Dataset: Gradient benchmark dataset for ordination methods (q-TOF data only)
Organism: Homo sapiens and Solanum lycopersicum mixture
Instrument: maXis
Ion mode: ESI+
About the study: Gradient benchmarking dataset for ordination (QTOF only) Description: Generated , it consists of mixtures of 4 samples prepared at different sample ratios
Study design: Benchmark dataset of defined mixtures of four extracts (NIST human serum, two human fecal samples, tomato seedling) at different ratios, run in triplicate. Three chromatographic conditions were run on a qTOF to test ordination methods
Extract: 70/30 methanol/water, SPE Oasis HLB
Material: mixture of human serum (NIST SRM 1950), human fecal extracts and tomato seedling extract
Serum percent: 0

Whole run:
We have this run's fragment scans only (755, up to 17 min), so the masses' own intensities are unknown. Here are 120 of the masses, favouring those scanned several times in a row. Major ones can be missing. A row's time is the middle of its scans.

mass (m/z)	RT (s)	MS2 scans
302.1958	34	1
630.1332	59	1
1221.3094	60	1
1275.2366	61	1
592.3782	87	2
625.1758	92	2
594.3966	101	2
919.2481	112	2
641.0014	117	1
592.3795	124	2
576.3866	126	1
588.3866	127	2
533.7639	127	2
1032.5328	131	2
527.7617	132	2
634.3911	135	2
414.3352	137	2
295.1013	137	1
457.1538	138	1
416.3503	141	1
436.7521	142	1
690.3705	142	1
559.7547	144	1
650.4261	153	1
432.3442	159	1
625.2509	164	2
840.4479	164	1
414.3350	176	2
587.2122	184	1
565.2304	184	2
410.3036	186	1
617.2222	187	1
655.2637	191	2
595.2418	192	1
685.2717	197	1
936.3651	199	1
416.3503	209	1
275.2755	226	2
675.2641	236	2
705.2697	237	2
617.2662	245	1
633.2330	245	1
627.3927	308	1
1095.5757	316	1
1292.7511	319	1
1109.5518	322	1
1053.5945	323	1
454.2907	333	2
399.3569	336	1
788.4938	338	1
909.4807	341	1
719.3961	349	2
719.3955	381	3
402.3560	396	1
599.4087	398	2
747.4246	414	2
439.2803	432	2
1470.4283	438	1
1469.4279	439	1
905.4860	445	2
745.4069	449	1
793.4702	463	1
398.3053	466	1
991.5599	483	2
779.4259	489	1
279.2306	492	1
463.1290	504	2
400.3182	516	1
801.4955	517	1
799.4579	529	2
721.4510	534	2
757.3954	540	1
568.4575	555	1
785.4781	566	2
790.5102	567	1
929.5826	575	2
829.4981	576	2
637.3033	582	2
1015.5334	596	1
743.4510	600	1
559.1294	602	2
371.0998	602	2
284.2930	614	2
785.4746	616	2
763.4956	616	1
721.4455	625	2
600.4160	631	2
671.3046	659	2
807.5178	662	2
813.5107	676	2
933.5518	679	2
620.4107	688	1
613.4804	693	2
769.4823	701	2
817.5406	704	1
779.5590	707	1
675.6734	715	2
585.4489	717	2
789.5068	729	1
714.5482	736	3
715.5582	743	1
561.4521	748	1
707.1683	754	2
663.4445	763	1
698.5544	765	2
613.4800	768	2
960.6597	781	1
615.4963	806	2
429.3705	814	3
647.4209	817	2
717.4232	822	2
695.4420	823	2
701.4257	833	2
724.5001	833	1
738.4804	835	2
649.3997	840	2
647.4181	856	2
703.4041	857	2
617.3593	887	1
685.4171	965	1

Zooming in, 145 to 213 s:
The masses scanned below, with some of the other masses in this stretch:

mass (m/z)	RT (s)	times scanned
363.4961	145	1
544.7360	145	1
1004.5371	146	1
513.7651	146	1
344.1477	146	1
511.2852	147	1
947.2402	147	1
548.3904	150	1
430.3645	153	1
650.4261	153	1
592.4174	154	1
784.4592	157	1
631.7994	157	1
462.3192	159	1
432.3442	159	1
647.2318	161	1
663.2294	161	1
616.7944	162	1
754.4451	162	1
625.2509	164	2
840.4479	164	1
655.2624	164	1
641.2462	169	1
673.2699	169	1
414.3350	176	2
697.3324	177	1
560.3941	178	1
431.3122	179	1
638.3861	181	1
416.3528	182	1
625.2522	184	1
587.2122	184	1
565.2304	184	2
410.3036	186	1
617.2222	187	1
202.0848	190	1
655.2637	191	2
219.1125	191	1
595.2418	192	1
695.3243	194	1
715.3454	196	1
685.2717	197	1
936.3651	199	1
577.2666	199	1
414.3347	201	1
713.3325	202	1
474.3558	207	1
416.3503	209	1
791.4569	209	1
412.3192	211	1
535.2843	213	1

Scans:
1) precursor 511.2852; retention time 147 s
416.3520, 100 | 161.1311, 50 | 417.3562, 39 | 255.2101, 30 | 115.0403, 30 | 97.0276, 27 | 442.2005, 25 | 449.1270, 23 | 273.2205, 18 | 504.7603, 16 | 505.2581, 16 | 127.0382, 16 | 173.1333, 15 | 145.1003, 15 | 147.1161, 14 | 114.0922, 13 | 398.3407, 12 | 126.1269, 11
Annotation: Fragments with one fitting formula: 161.1311 C12H17+, 147.1161 C11H15+, 145.1003 C11H13+, 127.0382 C6H7O3+, 97.0276 C5H5O2+.

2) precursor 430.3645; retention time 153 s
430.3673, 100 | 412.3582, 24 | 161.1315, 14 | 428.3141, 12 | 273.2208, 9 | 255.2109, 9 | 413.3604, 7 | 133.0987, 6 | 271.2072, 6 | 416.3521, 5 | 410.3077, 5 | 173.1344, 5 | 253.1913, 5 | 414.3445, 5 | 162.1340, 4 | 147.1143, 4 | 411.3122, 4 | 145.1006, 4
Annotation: Fragments with one fitting formula: 161.1315 C12H17+, 145.1006 C11H13+.

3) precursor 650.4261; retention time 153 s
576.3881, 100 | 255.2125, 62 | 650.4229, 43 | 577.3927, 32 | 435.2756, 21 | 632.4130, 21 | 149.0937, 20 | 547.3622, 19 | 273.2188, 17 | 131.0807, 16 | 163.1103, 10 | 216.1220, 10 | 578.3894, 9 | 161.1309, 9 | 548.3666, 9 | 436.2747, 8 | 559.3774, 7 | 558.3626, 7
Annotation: Fragments with one fitting formula: 163.1103 C11H15O+, 131.0807 C5H11N2O2+.

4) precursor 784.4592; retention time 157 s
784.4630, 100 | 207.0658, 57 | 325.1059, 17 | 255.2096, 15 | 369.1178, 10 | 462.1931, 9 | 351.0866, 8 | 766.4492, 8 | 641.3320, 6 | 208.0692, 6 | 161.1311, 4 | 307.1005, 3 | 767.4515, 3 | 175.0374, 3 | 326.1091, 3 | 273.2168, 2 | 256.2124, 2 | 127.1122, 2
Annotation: Neutral losses: H2O to 766.4492. Fragments with one fitting formula: 161.1311 C12H17+.

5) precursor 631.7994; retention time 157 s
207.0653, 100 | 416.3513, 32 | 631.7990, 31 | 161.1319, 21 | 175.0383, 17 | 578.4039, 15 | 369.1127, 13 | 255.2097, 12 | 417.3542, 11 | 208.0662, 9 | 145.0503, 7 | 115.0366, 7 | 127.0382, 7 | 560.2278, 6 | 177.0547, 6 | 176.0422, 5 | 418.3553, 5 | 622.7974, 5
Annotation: Fragments with one fitting formula: 161.1319 C12H17+, 145.0503 C7H5N4+, 127.0382 C6H7O3+.

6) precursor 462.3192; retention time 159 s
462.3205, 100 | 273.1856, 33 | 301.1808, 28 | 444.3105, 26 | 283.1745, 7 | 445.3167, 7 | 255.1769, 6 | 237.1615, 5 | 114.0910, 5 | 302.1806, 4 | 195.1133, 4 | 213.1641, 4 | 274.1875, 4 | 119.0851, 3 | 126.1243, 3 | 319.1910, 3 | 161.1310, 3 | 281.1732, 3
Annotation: Ion formula probably C27H44NO5+. This spectrum alone may not be enough to confirm it.

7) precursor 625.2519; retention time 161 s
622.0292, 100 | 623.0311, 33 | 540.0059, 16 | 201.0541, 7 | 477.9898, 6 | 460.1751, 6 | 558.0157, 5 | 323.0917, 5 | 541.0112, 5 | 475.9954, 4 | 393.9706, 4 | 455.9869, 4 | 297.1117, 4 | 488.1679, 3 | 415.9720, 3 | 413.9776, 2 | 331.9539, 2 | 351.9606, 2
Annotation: Ion formula probably C36H37N2O8+. Some main peaks are unassigned, so the spectrum may be mixed.

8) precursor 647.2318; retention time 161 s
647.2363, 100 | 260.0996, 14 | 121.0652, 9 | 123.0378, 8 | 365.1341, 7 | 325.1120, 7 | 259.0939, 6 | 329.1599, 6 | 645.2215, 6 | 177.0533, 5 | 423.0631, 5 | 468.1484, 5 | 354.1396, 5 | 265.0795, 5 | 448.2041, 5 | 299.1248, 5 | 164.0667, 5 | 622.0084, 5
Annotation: Likely Grossamide or its isomer, COc1cc(C2Oc3c(OC)cc(C=CC(=O)NCCc4ccc(O)cc4)cc3C2C(=O)NCCc2ccc(O)cc2)ccc1O or a close isomer (C36H36N2O8, [M+Na]+). This ion alone may not settle the call. Confidence 0.71.

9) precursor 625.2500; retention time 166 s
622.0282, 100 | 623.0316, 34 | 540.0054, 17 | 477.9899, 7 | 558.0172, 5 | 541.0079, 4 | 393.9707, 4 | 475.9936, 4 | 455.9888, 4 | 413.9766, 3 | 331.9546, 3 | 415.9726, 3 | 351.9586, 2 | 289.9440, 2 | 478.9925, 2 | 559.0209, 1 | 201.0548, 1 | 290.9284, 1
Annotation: Comes out with scan 8, and together they fit one molecule, C36H36N2O8, as [M+Na]+ there and [M+H]+ here. The ion is then C36H37N2O8+.

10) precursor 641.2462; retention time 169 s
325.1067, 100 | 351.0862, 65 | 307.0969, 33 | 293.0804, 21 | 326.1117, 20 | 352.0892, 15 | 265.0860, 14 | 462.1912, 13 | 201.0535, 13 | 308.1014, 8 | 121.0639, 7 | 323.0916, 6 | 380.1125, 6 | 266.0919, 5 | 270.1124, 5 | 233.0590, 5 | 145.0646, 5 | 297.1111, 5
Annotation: Assigned ions: 201.0535 C12H9O3+, 121.0639 C8H9O+. Ion C36H37N2O9+, likely [M+H]+ of C36H36N2O9; structure open.

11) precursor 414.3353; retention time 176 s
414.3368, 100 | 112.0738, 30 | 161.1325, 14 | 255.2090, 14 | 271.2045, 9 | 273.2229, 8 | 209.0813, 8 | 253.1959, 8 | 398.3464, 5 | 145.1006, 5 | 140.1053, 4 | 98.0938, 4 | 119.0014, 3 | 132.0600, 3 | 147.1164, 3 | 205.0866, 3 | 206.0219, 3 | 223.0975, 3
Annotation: Ion formula probably C27H44NO2+. This scan alone may not settle the call.

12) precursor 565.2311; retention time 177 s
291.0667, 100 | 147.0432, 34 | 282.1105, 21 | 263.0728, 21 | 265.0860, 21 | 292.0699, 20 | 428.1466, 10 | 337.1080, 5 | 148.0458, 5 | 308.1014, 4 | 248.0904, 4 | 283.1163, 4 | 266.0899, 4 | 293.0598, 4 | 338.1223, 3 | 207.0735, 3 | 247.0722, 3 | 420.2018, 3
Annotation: Fragment formulas: 428.1466 C26H22NO5+, 282.1105 C17H16NO3+, 248.0904 C13H14NO4+, 147.0432 C9H7O2+. Tentatively O=C(C=Cc1ccc2c(c1)C(C(=O)NCCc1ccc(O)cc1)C(c1ccc(O)cc1)O2)NCCc1ccc(O)cc1 or a related isomer (C34H32N2O6, [M+H]+). Confidence 0.52.
Ranked candidates for C34H32N2O6 [M+H]+:
- O=C(C=Cc1ccc2c(c1)C(C(=O)NCCc1ccc(O)cc1)C(c1ccc(O)cc1)O2)NCCc1ccc(O)cc1, p=40%
- none of these, p=60%

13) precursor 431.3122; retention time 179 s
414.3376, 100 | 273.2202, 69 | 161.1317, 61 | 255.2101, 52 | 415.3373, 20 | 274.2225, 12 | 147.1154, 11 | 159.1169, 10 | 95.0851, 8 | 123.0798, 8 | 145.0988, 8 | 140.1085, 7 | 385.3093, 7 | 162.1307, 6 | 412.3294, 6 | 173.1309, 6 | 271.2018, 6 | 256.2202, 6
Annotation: Ion formula probably C27H43O4+. This spectrum alone may not be enough to confirm it. Confidence 0.59.

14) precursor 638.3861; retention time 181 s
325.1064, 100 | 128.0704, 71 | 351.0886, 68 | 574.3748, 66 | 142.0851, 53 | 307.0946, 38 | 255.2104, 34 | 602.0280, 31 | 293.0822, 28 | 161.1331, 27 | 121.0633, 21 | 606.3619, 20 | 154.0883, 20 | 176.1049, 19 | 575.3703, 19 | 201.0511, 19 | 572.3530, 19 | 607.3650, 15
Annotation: Fragments with one fitting formula: 142.0851 C7H12NO2+.

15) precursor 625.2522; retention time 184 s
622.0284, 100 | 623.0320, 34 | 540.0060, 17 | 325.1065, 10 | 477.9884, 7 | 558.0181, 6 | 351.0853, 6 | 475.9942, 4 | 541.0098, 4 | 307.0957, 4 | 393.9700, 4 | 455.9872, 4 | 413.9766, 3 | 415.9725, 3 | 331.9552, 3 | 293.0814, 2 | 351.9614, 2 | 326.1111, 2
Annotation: Ion formula probably C36H37N2O8+. Some main peaks are unassigned, so the spectrum may be mixed.

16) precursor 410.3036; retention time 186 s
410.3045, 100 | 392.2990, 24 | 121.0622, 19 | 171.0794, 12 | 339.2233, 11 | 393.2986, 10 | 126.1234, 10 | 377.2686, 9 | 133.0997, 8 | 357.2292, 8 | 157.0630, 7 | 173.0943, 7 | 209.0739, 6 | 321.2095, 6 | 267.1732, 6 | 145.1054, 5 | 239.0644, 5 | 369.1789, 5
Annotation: Assigned product ions: 171.0794 C12H11O+, 133.0997 C10H13+. Ion formula probably C27H40NO2+.

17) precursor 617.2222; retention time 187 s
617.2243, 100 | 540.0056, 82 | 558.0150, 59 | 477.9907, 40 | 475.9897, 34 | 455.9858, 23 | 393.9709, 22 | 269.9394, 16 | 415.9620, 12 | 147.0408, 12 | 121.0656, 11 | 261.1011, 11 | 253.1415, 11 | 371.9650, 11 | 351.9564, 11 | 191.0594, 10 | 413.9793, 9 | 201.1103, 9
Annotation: Ion formula probably C35H34N2NaO7+. This ion alone may not settle the call. Some main peaks are unassigned, so the spectrum may be mixed.

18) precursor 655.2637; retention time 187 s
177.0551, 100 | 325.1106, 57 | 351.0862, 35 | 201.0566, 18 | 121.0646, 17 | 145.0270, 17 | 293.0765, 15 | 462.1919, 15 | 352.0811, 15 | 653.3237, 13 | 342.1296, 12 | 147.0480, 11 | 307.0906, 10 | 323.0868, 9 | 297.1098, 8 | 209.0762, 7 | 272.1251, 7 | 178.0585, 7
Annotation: Ion formula probably C37H39N2O9+. This scan alone may not settle the call.

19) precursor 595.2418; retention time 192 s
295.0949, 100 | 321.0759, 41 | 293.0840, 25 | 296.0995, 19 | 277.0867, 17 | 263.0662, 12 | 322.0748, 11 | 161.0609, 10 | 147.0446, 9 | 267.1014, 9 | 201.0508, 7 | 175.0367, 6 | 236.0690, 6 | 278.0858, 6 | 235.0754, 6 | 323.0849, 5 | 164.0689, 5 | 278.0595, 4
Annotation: Tentatively COc1cc(C2Oc3ccc(C=CC(=O)NCCc4ccc(O)cc4)cc3C2C(=O)NCCc2ccc(O)cc2)ccc1O or a related isomer (C35H34N2O7, [M+H]+). Confidence 0.52.
Ranked candidates for C35H34N2O7 [M+H]+:
- COc1cc(C2Oc3ccc(C=CC(=O)NCCc4ccc(O)cc4)cc3C2C(=O)NCCc2ccc(O)cc2)ccc1O, p=20%
- COc1cc(C=CC(=O)NCCc2ccc(O)cc2)cc2c1OC(c1ccc(O)cc1)C2C(=O)NCCc1ccc(O)cc1 (in silico), p=7%
- none of these, p=73%

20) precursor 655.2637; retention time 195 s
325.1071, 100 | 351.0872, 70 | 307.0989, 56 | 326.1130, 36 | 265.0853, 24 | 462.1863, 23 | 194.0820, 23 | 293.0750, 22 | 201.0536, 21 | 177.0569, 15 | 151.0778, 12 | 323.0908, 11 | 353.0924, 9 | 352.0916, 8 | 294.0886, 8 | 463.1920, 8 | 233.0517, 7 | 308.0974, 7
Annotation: Ion formula probably C37H39N2O9+. This scan alone may not settle the call. Confidence 0.73.
Ranked candidates for C37H38N2O9 [M+H]+:
- COc1cc(CCNC(=O)C=Cc2cc(OC)c3c(c2)C(C(=O)NCCc2ccc(O)cc2)C(c2ccc(O)c(OC)c2)O3)ccc1O (in silico), p=10%
- none of these, p=90%

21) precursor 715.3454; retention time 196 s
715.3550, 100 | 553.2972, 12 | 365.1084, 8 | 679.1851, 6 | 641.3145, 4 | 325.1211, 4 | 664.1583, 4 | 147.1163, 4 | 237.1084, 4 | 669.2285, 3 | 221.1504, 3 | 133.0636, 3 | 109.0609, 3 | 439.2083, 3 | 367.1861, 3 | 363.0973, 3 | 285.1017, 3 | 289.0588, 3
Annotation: Fragments with one fitting formula: 147.1163 C11H15+, 133.0636 C9H9O+.

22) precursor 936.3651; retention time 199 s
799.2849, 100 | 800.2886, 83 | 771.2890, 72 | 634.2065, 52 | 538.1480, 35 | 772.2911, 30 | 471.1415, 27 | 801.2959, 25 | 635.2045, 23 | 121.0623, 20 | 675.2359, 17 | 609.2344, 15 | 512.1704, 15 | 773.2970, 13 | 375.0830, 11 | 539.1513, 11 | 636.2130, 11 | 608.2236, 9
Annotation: Assigned ions: 799.2849 C51H43O9+, 538.1480 C31H24NO8+, 471.1415 C28H23O7+. Tentatively COc1cc(C=C(Oc2cc3c(cc2OC)C=C(C(=O)NCCc2ccc(O)cc2)C(C(=O)NCCc2ccc(O)cc2)C3c2ccc(O)c(OC)c2)C(=O)NCCc2ccc(O)cc2)ccc1O or a related isomer (C54H53N3O12, [M+H]+). Confidence 0.52.
Ranked candidates for C54H53N3O12 [M+H]+:
- COc1cc(C=C(Oc2cc3c(cc2OC)C=C(C(=O)NCCc2ccc(O)cc2)C(C(=O)NCCc2ccc(O)cc2)C3c2ccc(O)c(OC)c2)C(=O)NCCc2ccc(O)cc2)ccc1O, p=25%
- COc1cc(C2Oc3c(OC)cc(C=C(Oc4ccc(C=CC(=O)NCCc5ccc(O)cc5)cc4OC)C(=O)NCCc4ccc(O)cc4)cc3C2C(=O)NCCc2ccc(O)cc2)ccc1O, p=8%
- none of these, p=67%

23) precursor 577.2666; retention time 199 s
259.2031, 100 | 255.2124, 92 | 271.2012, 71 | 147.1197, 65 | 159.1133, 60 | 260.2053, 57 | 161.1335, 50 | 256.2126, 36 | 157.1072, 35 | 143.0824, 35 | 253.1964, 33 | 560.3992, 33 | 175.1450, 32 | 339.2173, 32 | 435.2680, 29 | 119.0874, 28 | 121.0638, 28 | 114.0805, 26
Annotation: Fragments with one fitting formula: 157.1072 C6H13N4O+, 121.0638 C8H9O+.

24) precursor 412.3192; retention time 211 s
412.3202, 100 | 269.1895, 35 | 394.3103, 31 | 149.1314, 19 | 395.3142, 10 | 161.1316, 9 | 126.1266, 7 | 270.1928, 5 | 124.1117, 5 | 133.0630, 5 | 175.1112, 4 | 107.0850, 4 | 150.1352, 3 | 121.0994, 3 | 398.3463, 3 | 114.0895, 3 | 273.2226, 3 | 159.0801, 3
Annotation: The ion is C27H42NO2+.

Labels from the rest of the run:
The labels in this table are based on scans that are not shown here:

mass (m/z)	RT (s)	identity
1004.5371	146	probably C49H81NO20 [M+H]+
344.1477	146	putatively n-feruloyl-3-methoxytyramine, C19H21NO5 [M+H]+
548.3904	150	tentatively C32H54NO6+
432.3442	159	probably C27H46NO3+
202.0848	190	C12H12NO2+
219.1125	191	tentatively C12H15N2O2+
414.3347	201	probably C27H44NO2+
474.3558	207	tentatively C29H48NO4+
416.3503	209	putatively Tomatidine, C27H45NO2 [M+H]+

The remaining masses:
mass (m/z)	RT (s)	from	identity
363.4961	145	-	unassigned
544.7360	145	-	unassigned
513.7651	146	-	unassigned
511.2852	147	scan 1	unassigned
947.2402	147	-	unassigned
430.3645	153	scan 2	unassigned
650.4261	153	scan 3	unassigned
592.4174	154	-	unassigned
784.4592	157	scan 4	unassigned
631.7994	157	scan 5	unassigned
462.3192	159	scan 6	tentatively C27H44NO5+
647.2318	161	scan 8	likely Grossamide or its isomer, C36H36N2O8 [M+Na]+
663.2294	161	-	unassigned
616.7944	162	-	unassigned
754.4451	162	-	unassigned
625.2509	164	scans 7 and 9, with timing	probably [M+H]+ of the molecule that gives 647.2318 (likely Grossamide or its isomer)
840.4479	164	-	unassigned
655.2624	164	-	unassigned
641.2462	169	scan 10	probably C36H36N2O9 [M+H]+
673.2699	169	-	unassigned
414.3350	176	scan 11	tentatively C27H44NO2+
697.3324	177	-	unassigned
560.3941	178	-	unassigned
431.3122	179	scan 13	tentatively C27H43O4+
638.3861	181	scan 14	unassigned
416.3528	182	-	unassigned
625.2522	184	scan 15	tentatively C36H37N2O8+ (the spectrum may be mixed)
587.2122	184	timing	probably [M+Na]+ of the molecule that gives 565.2304 (C34H32N2O6)
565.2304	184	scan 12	tentatively O=C(C=Cc1ccc2c(c1)C(C(=O)NCCc1ccc(O)cc1)C(c1ccc(O)cc1)O2)NCCc1ccc(O)cc1 or an isomer, C34H32N2O6 [M+H]+
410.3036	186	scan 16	tentatively C27H40NO2+
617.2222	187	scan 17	tentatively C35H34N2NaO7+ (the spectrum may be mixed)
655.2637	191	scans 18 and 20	tentatively C37H39N2O9+
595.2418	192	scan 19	tentatively COc1cc(C2Oc3ccc(C=CC(=O)NCCc4ccc(O)cc4)cc3C2C(=O)NCCc2ccc(O)cc2)ccc1O or an isomer, C35H34N2O7 [M+H]+
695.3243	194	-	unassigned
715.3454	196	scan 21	unassigned
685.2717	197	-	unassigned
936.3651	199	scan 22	tentatively COc1cc(C=C(Oc2cc3c(cc2OC)C=C(C(=O)NCCc2ccc(O)cc2)C(C(=O)NCCc2ccc(O)cc2)C3c2ccc(O)c(OC)c2)C(=O)NCCc2ccc(O)cc2)ccc1O or an isomer, C54H53N3O12 [M+H]+
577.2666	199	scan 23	unassigned
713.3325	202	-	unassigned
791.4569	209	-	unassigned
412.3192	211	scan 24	probably C27H42NO2+
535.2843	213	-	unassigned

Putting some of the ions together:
- At 161 s, 2 masses probably come from one molecule, likely Grossamide or its isomer (C36H36N2O8): 647.2318 [M+Na]+ and 625.2509 [M+H]+.
- At 184 s, 2 masses probably come from one molecule, tentatively O=C(C=Cc1ccc2c(c1)C(C(=O)NCCc1ccc(O)cc1)C(c1ccc(O)cc1)O2)NCCc1ccc(O)cc1 or an isomer (C34H32N2O6): 565.2304 [M+H]+ and 587.2122 [M+Na]+.